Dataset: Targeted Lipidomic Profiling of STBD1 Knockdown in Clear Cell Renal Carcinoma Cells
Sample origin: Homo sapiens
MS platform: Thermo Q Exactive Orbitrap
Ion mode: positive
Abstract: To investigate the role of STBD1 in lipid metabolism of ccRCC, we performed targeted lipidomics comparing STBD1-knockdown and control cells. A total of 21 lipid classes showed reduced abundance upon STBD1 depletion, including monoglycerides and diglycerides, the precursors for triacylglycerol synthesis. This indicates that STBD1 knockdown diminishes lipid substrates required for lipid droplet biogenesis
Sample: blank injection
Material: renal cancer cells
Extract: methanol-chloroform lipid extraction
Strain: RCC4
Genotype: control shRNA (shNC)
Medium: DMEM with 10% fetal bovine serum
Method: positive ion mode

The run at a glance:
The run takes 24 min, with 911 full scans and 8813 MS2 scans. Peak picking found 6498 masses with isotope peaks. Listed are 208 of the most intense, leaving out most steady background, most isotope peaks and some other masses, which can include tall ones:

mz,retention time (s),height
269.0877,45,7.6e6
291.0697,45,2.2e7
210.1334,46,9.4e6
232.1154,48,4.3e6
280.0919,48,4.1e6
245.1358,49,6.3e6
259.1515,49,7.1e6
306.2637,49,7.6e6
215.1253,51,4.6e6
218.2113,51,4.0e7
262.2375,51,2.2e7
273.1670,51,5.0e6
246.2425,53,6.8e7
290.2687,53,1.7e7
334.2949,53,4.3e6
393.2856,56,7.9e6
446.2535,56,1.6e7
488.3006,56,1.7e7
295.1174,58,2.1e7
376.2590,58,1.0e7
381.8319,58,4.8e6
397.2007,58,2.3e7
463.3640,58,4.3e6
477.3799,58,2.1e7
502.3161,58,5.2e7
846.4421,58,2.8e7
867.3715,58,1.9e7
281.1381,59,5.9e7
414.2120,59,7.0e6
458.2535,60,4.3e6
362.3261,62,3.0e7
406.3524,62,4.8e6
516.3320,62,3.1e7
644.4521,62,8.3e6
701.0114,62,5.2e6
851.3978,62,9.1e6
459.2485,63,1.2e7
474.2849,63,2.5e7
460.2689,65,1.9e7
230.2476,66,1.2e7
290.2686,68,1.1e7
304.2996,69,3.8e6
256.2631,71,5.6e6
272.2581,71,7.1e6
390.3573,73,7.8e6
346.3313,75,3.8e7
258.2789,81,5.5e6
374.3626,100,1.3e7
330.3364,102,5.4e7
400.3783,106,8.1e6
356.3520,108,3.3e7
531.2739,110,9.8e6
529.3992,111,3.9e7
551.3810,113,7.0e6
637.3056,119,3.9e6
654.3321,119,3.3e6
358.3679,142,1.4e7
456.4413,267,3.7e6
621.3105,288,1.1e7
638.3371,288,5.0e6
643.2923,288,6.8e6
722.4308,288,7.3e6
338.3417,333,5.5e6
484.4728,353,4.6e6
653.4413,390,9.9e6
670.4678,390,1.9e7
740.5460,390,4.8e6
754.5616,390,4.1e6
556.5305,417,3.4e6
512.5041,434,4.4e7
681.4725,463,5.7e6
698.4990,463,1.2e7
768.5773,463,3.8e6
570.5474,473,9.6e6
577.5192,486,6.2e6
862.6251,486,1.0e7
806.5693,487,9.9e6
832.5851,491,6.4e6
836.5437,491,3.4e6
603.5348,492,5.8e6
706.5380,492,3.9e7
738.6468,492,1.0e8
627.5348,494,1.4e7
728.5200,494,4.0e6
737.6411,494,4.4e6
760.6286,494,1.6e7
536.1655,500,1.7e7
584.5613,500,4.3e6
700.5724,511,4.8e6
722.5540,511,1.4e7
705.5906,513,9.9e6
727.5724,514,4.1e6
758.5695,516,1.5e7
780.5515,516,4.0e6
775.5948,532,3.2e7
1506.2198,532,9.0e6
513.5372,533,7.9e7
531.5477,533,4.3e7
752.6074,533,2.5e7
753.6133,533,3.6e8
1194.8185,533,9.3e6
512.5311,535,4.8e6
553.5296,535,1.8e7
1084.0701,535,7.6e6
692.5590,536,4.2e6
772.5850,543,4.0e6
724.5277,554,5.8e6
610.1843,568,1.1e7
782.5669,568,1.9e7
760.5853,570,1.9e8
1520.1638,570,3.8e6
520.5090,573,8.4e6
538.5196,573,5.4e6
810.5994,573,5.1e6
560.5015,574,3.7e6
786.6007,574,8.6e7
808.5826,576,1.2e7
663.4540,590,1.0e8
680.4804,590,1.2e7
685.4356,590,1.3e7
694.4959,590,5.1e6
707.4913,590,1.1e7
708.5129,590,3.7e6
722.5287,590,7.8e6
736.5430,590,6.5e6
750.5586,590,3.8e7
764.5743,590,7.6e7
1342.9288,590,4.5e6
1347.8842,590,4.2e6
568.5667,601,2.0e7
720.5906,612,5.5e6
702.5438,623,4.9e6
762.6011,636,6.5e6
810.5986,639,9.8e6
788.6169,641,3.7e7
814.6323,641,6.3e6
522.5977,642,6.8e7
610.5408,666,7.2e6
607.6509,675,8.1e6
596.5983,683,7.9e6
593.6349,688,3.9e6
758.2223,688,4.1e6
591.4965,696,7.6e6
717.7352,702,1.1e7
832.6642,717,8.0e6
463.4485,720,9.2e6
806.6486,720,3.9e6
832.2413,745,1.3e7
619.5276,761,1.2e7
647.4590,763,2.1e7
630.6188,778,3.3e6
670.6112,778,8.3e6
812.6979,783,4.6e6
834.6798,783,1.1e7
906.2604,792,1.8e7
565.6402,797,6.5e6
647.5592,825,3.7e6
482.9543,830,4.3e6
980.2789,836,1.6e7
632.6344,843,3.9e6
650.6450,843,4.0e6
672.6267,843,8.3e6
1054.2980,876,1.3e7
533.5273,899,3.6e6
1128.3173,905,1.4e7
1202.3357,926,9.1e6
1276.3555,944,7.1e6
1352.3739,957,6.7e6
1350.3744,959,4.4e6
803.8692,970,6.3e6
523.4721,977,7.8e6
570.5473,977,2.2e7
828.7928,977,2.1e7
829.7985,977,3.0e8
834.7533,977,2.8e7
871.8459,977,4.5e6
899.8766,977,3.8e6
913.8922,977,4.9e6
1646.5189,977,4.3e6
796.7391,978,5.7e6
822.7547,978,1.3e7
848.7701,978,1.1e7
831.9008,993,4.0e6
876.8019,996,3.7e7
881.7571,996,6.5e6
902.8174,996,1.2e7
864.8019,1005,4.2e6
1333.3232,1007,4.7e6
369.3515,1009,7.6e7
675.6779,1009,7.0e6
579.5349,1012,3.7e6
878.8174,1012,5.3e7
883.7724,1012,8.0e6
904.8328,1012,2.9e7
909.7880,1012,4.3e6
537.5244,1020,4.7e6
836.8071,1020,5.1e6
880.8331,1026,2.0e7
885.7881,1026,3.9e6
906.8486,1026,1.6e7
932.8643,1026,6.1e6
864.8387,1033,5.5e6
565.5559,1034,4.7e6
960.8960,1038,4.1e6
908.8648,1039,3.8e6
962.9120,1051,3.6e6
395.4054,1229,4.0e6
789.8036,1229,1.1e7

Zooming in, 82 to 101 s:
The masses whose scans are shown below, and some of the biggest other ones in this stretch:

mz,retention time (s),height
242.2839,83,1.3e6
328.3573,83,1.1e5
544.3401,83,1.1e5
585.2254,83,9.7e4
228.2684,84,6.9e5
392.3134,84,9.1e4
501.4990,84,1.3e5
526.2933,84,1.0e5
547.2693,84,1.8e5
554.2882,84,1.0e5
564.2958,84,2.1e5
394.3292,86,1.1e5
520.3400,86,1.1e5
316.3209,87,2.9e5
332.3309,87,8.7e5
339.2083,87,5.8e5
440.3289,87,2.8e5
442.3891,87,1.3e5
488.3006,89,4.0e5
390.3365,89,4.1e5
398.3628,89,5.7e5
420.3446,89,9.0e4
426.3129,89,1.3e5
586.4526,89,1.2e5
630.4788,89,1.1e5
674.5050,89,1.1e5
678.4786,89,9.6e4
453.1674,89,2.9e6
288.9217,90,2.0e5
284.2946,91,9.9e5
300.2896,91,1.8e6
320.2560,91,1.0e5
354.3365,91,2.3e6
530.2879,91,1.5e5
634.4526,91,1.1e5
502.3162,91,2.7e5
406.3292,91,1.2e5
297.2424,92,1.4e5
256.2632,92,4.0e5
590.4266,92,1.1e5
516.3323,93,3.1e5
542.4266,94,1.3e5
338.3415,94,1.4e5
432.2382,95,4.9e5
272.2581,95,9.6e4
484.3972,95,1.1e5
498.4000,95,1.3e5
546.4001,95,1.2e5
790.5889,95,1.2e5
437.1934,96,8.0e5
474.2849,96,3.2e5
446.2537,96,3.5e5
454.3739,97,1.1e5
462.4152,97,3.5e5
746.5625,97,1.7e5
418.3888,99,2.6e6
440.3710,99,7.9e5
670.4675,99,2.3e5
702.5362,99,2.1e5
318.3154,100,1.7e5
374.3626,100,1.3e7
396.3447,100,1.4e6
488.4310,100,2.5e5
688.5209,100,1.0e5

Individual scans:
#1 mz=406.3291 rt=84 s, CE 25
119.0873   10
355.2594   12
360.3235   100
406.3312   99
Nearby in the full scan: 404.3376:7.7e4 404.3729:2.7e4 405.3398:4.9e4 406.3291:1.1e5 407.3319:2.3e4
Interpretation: Ion formula probably C23H45NNaO3+. This ion alone may not settle the call.

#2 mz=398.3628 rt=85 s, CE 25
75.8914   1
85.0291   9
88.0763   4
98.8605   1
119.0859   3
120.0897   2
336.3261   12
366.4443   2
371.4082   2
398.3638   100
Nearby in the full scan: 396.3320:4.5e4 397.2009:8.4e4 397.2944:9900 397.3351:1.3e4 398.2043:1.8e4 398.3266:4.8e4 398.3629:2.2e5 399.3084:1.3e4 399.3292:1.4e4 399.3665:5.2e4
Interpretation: Composition C24H48NO3+; not identified further. A better scan would help confirm this.

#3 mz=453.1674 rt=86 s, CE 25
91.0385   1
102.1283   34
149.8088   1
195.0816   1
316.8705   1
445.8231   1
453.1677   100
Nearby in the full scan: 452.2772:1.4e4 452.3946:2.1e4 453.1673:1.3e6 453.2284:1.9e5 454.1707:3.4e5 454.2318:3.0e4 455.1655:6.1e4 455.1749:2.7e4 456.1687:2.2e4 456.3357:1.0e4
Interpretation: Composition C24H30KO6+; not identified further. This ion alone may not settle the call.

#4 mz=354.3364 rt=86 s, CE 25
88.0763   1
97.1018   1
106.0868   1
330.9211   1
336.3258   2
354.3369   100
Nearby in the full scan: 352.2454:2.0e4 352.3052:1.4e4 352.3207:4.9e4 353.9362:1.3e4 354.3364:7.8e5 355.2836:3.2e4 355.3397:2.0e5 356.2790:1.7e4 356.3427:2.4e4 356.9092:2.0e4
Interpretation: Composition C22H44NO2+; not identified further.
Chance of each structure for C22H43NO2 [M+H]+: CCCCCC=CCC=CCCCCCCCCN(CCO)CCO: 43%; other: 57%
Peak assignments: m/z 354.3369 C22H44NO2+ (precursor); m/z 106.0868 C4H12NO2+; m/z 97.1018 C7H13+; m/z 88.0763 C4H10NO+

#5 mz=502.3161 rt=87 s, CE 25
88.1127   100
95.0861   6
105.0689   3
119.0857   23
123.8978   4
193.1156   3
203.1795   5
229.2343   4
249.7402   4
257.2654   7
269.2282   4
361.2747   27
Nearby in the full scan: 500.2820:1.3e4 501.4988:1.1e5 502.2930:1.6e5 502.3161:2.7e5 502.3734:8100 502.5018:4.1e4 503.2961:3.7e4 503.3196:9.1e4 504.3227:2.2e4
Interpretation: Low-mass fragments fit 119.0857 C9H11+, 95.0861 C7H11+, 88.1127 C5H14N+. No formula scored well. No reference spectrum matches.

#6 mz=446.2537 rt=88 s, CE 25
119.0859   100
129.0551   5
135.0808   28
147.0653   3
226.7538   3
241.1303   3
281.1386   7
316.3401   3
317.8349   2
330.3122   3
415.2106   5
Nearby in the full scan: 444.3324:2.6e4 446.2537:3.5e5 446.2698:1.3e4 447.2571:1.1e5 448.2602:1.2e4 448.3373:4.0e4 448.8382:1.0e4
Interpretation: Likely formula C25H32O6 ([M+NH4]+, ion C25H36NO6+).
Chance of each structure for C25H32O6 [M+NH4]+: Cc1ccc(C2OC(C(O)CO)C3OC(c4ccc(C)c(C)c4)OC(C)C3O2)cc1C: 13%; Cc1ccc(C2OC3COC(c4ccc(C(C)C)cc4)OC3C(C(O)CO)O2)cc1C: 9%; Cc1ccc(C2OCC3OC(c4ccc(C(C)C)cc4)OC(C(O)CO)C3O2)cc1C: 5%; other: 73%
Peak assignments: m/z 135.0808 C9H11O+; m/z 129.0551 C6H9O3+; m/z 119.0859 C9H11+

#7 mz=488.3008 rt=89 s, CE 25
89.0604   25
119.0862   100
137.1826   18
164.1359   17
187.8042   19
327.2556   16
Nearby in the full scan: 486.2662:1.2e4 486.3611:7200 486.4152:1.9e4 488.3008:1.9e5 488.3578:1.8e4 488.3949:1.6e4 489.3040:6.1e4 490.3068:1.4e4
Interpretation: Ion formula probably C28H42NO6+.
Peak assignments: m/z 327.2556 C19H35O4+; m/z 119.0862 C9H11+

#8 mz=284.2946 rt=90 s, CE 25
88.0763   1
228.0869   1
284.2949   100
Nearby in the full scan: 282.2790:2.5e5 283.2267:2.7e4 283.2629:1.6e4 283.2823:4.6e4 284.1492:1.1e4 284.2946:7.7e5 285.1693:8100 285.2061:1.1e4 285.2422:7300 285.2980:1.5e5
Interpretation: Ion formula probably C18H38NO+. A better scan would help confirm this.

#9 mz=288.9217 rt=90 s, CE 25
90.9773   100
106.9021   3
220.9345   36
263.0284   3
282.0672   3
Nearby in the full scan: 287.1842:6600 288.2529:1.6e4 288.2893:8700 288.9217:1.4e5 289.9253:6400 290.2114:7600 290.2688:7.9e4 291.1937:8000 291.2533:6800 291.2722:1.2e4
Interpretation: Reads as inorganic or metal-containing ion.

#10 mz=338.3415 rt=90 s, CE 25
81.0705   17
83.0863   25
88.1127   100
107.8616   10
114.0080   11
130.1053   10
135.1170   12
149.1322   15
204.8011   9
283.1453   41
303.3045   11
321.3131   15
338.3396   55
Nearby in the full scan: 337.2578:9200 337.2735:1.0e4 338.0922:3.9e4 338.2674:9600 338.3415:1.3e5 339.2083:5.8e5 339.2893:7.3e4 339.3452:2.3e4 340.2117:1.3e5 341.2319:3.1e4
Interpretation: Low-mass fragments fit 135.1170 C10H15+, 88.1127 C5H14N+, 83.0863 C6H11+, 81.0705 C6H9+. No formula scored well. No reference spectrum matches.

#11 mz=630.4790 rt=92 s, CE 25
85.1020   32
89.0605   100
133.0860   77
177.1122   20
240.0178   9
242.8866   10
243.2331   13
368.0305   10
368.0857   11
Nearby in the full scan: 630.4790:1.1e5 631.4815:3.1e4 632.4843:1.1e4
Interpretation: Ion formula probably C31H68NO11+.
Peak assignments: m/z 243.2331 C15H31O2+; m/z 177.1122 C8H17O4+; m/z 133.0860 C6H13O3+; m/z 89.0605 C4H9O2+; m/z 85.1020 C6H13+

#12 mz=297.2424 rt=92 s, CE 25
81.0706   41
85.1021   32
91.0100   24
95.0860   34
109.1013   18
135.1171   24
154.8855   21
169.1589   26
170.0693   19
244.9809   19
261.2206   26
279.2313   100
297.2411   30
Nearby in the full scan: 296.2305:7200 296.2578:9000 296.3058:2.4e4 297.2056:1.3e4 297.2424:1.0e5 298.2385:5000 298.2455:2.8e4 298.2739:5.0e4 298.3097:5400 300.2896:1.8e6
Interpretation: Composition C18H33O3+; not identified further. A better scan would help confirm this.

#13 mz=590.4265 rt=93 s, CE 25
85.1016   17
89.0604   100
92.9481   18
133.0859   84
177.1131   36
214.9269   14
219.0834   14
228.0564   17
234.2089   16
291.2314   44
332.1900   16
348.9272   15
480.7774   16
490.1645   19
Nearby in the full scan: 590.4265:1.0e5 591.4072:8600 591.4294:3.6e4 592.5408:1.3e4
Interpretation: [M+NH4]+ of C31H56O9; a weak lead is CCCCCCCCCc1ccc(OCCOCCOCCOCCOCCOCCOCCOCCO)cc1 or something close to it. A better scan would help confirm this.
Chance of each structure for C31H56O9 [M+NH4]+: CCCCCCCCCc1ccc(OCCOCCOCCOCCOCCOCCOCCOCCO)cc1: 27%; CCCCCCC(C)(C)c1ccc(OCCOCCOCCOCCOCCOCCOCCOCCO)cc1: 18%; other: 55%
Peak assignments: m/z 85.1016 C6H13+

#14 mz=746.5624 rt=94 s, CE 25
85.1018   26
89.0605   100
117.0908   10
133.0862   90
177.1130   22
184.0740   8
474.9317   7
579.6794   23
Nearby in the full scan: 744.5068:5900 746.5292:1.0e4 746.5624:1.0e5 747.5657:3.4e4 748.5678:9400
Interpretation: Likely formula C37H76O13 ([M+NH4]+, ion C37H80NO13+).
Chance of each structure for C37H76O13 [M+NH4]+: CCCCCCCCCCCCCOCCOCCOCCOCCOCCOCCOCCOCCOCCOCCOCCOCCO: 46%; CC(C)CCCCCCCCCCOCCOCCOCCOCCOCCOCCOCCOCCOCCOCCOCCOCCO: 4%; other: 50%
Peak assignments: m/z 177.1130 C8H17O4+; m/z 133.0862 C6H13O3+; m/z 117.0908 C6H13O2+; m/z 89.0605 C4H9O2+; m/z 85.1018 C6H13+

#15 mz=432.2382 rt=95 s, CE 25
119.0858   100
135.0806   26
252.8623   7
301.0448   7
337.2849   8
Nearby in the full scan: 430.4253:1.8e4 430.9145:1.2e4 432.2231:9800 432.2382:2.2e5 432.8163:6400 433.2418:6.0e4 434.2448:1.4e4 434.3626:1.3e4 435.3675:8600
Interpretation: Ion formula probably C24H34NO6+.
Peak assignments: m/z 135.0806 C9H11O+; m/z 119.0858 C9H11+

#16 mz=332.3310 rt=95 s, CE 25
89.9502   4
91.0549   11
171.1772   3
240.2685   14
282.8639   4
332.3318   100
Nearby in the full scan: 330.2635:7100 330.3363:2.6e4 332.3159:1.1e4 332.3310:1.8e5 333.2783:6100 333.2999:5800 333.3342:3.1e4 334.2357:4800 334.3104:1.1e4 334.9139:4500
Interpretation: Composition C23H42N+; not identified further.

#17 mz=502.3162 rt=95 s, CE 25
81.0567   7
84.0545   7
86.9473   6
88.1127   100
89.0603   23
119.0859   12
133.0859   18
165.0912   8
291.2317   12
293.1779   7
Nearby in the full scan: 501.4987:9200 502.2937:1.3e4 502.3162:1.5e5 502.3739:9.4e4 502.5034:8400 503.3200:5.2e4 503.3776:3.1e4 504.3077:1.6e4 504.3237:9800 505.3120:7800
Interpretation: Ion formula probably C29H44NO6+. A better scan would help confirm this.
Peak assignments: m/z 165.0912 C10H13O2+; m/z 119.0859 C9H11+

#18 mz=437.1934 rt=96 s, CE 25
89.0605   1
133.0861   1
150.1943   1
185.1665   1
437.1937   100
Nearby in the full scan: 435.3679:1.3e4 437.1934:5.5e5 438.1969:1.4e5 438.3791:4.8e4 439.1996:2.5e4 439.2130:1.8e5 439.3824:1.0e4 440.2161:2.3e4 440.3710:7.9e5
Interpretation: Ion formula probably C24H30NaO6+.

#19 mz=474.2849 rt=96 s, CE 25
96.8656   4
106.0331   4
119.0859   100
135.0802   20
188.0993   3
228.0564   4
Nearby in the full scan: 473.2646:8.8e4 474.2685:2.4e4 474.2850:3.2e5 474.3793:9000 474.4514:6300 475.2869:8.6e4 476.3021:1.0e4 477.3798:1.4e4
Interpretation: Ion formula probably C27H40NO6+.
Peak assignments: m/z 135.0802 C9H11O+; m/z 119.0859 C9H11+

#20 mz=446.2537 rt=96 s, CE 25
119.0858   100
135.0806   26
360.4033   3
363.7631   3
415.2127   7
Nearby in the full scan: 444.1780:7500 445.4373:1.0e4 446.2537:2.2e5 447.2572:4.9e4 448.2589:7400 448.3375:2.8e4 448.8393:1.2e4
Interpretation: Likely formula C25H32O6 ([M+NH4]+, ion C25H36NO6+).
Chance of each structure for C25H32O6 [M+NH4]+: Cc1ccc(C2OC(C(O)CO)C3OC(c4ccc(C)c(C)c4)OC(C)C3O2)cc1C: 13%; Cc1ccc(C2OC3COC(c4ccc(C(C)C)cc4)OC3C(C(O)CO)O2)cc1C: 9%; Cc1ccc(C2OCC3OC(c4ccc(C(C)C)cc4)OC(C(O)CO)C3O2)cc1C: 5%; other: 73%
Peak assignments: m/z 415.2127 C24H31O6+; m/z 135.0806 C9H11O+; m/z 119.0858 C9H11+

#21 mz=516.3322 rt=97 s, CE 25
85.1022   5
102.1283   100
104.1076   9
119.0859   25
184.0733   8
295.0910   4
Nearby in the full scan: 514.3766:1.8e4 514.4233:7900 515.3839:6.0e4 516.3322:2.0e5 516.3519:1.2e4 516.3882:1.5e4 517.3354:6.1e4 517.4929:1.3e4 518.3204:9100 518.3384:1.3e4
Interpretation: Low-mass fragments fit 119.0859 C9H11+, 104.1076 C5H14NO+, 102.1283 C6H16N+, 85.1022 C6H13+. No formula scored well. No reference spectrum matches.

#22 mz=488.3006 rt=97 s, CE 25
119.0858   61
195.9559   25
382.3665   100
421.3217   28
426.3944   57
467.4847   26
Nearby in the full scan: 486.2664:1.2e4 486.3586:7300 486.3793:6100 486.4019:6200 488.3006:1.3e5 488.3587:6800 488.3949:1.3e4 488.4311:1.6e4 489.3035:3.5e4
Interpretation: Ion formula probably C28H42NO6+. A better scan would help confirm this.

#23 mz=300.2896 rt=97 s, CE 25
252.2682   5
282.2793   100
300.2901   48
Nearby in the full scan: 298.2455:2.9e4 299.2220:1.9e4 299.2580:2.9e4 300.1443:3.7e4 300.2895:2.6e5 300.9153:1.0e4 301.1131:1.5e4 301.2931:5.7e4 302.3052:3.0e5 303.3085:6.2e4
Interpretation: Composition C18H38NO2+; not identified further. A better scan would help confirm this.

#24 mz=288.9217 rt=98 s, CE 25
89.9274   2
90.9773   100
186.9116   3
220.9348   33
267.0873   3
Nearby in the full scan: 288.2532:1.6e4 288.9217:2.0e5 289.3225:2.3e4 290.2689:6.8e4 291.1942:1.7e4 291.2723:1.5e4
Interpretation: Reads as inorganic or metal-containing ion.

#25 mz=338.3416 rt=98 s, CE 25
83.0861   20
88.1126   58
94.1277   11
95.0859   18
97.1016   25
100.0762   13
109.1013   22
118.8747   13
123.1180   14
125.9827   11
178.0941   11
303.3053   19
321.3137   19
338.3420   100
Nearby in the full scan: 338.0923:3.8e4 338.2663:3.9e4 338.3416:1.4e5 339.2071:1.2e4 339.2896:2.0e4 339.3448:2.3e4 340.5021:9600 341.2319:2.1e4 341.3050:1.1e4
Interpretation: Likely the lipid FA 22:1 amide (C22H43NO, [M+H]+).
Peak assignments: m/z 338.3420 C22H44NO+ (precursor); m/z 303.3053 C22H39+; m/z 123.1180 C9H15+; m/z 109.1013 C8H13+; m/z 100.0762 C5H10NO+; m/z 97.1016 C7H13+; m/z 95.0859 C7H11+; m/z 88.1126 C5H14N+; m/z 83.0861 C6H11+

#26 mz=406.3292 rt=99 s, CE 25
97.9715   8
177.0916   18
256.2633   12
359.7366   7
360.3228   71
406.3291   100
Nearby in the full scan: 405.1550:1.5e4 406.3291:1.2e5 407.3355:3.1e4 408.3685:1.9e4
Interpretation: Ion formula probably C23H45NNaO3+. A better scan would help confirm this.

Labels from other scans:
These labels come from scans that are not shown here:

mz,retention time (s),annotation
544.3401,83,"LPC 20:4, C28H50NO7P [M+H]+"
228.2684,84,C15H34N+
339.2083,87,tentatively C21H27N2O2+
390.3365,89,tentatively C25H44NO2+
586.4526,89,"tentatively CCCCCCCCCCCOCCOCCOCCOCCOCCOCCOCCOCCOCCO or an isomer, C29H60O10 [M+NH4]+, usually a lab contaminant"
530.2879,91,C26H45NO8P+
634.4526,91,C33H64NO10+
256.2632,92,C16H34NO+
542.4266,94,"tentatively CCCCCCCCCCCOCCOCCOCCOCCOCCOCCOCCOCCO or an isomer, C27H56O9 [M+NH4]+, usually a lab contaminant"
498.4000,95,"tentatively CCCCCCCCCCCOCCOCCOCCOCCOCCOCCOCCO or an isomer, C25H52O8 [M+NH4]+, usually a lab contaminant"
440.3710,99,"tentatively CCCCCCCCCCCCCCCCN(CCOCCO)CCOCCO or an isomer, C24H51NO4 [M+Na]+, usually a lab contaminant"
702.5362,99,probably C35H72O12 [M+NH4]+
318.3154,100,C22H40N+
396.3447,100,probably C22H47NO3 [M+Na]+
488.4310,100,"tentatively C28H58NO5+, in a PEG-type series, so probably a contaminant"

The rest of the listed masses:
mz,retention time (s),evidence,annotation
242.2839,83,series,"likely a PEG-type polymer or detergent, one of a series 44.026 Da apart in neutral mass"
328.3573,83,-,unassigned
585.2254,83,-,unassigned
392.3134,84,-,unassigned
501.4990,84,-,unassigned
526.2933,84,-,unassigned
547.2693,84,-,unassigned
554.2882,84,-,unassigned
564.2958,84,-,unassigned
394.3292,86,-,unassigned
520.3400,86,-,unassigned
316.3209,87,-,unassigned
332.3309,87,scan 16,probably C23H42N+
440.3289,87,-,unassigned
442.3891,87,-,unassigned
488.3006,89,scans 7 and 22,tentatively C28H42NO6+
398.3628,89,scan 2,probably C24H48NO3+
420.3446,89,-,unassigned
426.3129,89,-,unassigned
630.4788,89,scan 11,tentatively C31H68NO11+
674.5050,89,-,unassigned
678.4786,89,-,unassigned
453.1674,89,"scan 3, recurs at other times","probably C24H30KO6+ (perhaps background, or a peak's tail)"
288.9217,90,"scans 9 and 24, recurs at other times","probably an inorganic or metal-containing ion (perhaps background, or a peak's tail)"
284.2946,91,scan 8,tentatively C18H38NO+
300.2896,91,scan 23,probably C18H38NO2+
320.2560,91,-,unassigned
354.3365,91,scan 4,C22H44NO2+
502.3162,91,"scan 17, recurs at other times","tentatively C29H44NO6+ (perhaps background, or a peak's tail)"
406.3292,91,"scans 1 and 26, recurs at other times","tentatively C23H45NNaO3+ (perhaps background, or a peak's tail)"
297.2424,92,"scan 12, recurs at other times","probably C18H33O3+ (perhaps background, or a peak's tail)"
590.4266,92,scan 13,"tentatively CCCCCCCCCc1ccc(OCCOCCOCCOCCOCCOCCOCCOCCO)cc1 or an isomer, C31H56O9 [M+NH4]+, usually a lab contaminant"
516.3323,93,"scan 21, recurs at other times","unassigned (perhaps background, or a peak's tail)"
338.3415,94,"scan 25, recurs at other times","likely FA 22:1 amide, C22H43NO [M+H]+, usually a lab contaminant (perhaps background, or a peak's tail)"
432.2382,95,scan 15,tentatively C24H34NO6+
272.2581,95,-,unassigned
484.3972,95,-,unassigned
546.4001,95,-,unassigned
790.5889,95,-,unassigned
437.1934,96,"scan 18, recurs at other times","tentatively C24H30NaO6+ (perhaps background, or a peak's tail)"
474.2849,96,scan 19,tentatively C27H40NO6+
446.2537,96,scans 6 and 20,probably C25H32O6 [M+NH4]+
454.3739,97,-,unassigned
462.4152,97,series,"likely a PEG-type polymer or detergent, one of a series 44.026 Da apart in neutral mass"
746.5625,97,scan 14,probably C37H76O13 [M+NH4]+
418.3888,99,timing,"probably [M+H]+ of the molecule that gives 440.3710 (tentatively CCCCCCCCCCCCCCCCN(CCOCCO)CCOCCO or an isomer), usually a lab contaminant"
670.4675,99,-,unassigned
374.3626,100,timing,probably [M+H]+ of the molecule that gives 396.3447 (C22H47NO3)
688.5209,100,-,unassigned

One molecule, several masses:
- At 99 s, 2 masses probably come from one molecule, tentatively CCCCCCCCCCCCCCCCN(CCOCCO)CCOCCO or an isomer (C24H51NO4), usually a lab contaminant: 440.3710 [M+Na]+ and 418.3888 [M+H]+.
- At 100 s, 2 masses probably come from one molecule, C22H47NO3: 396.3447 [M+Na]+ and 374.3626 [M+H]+.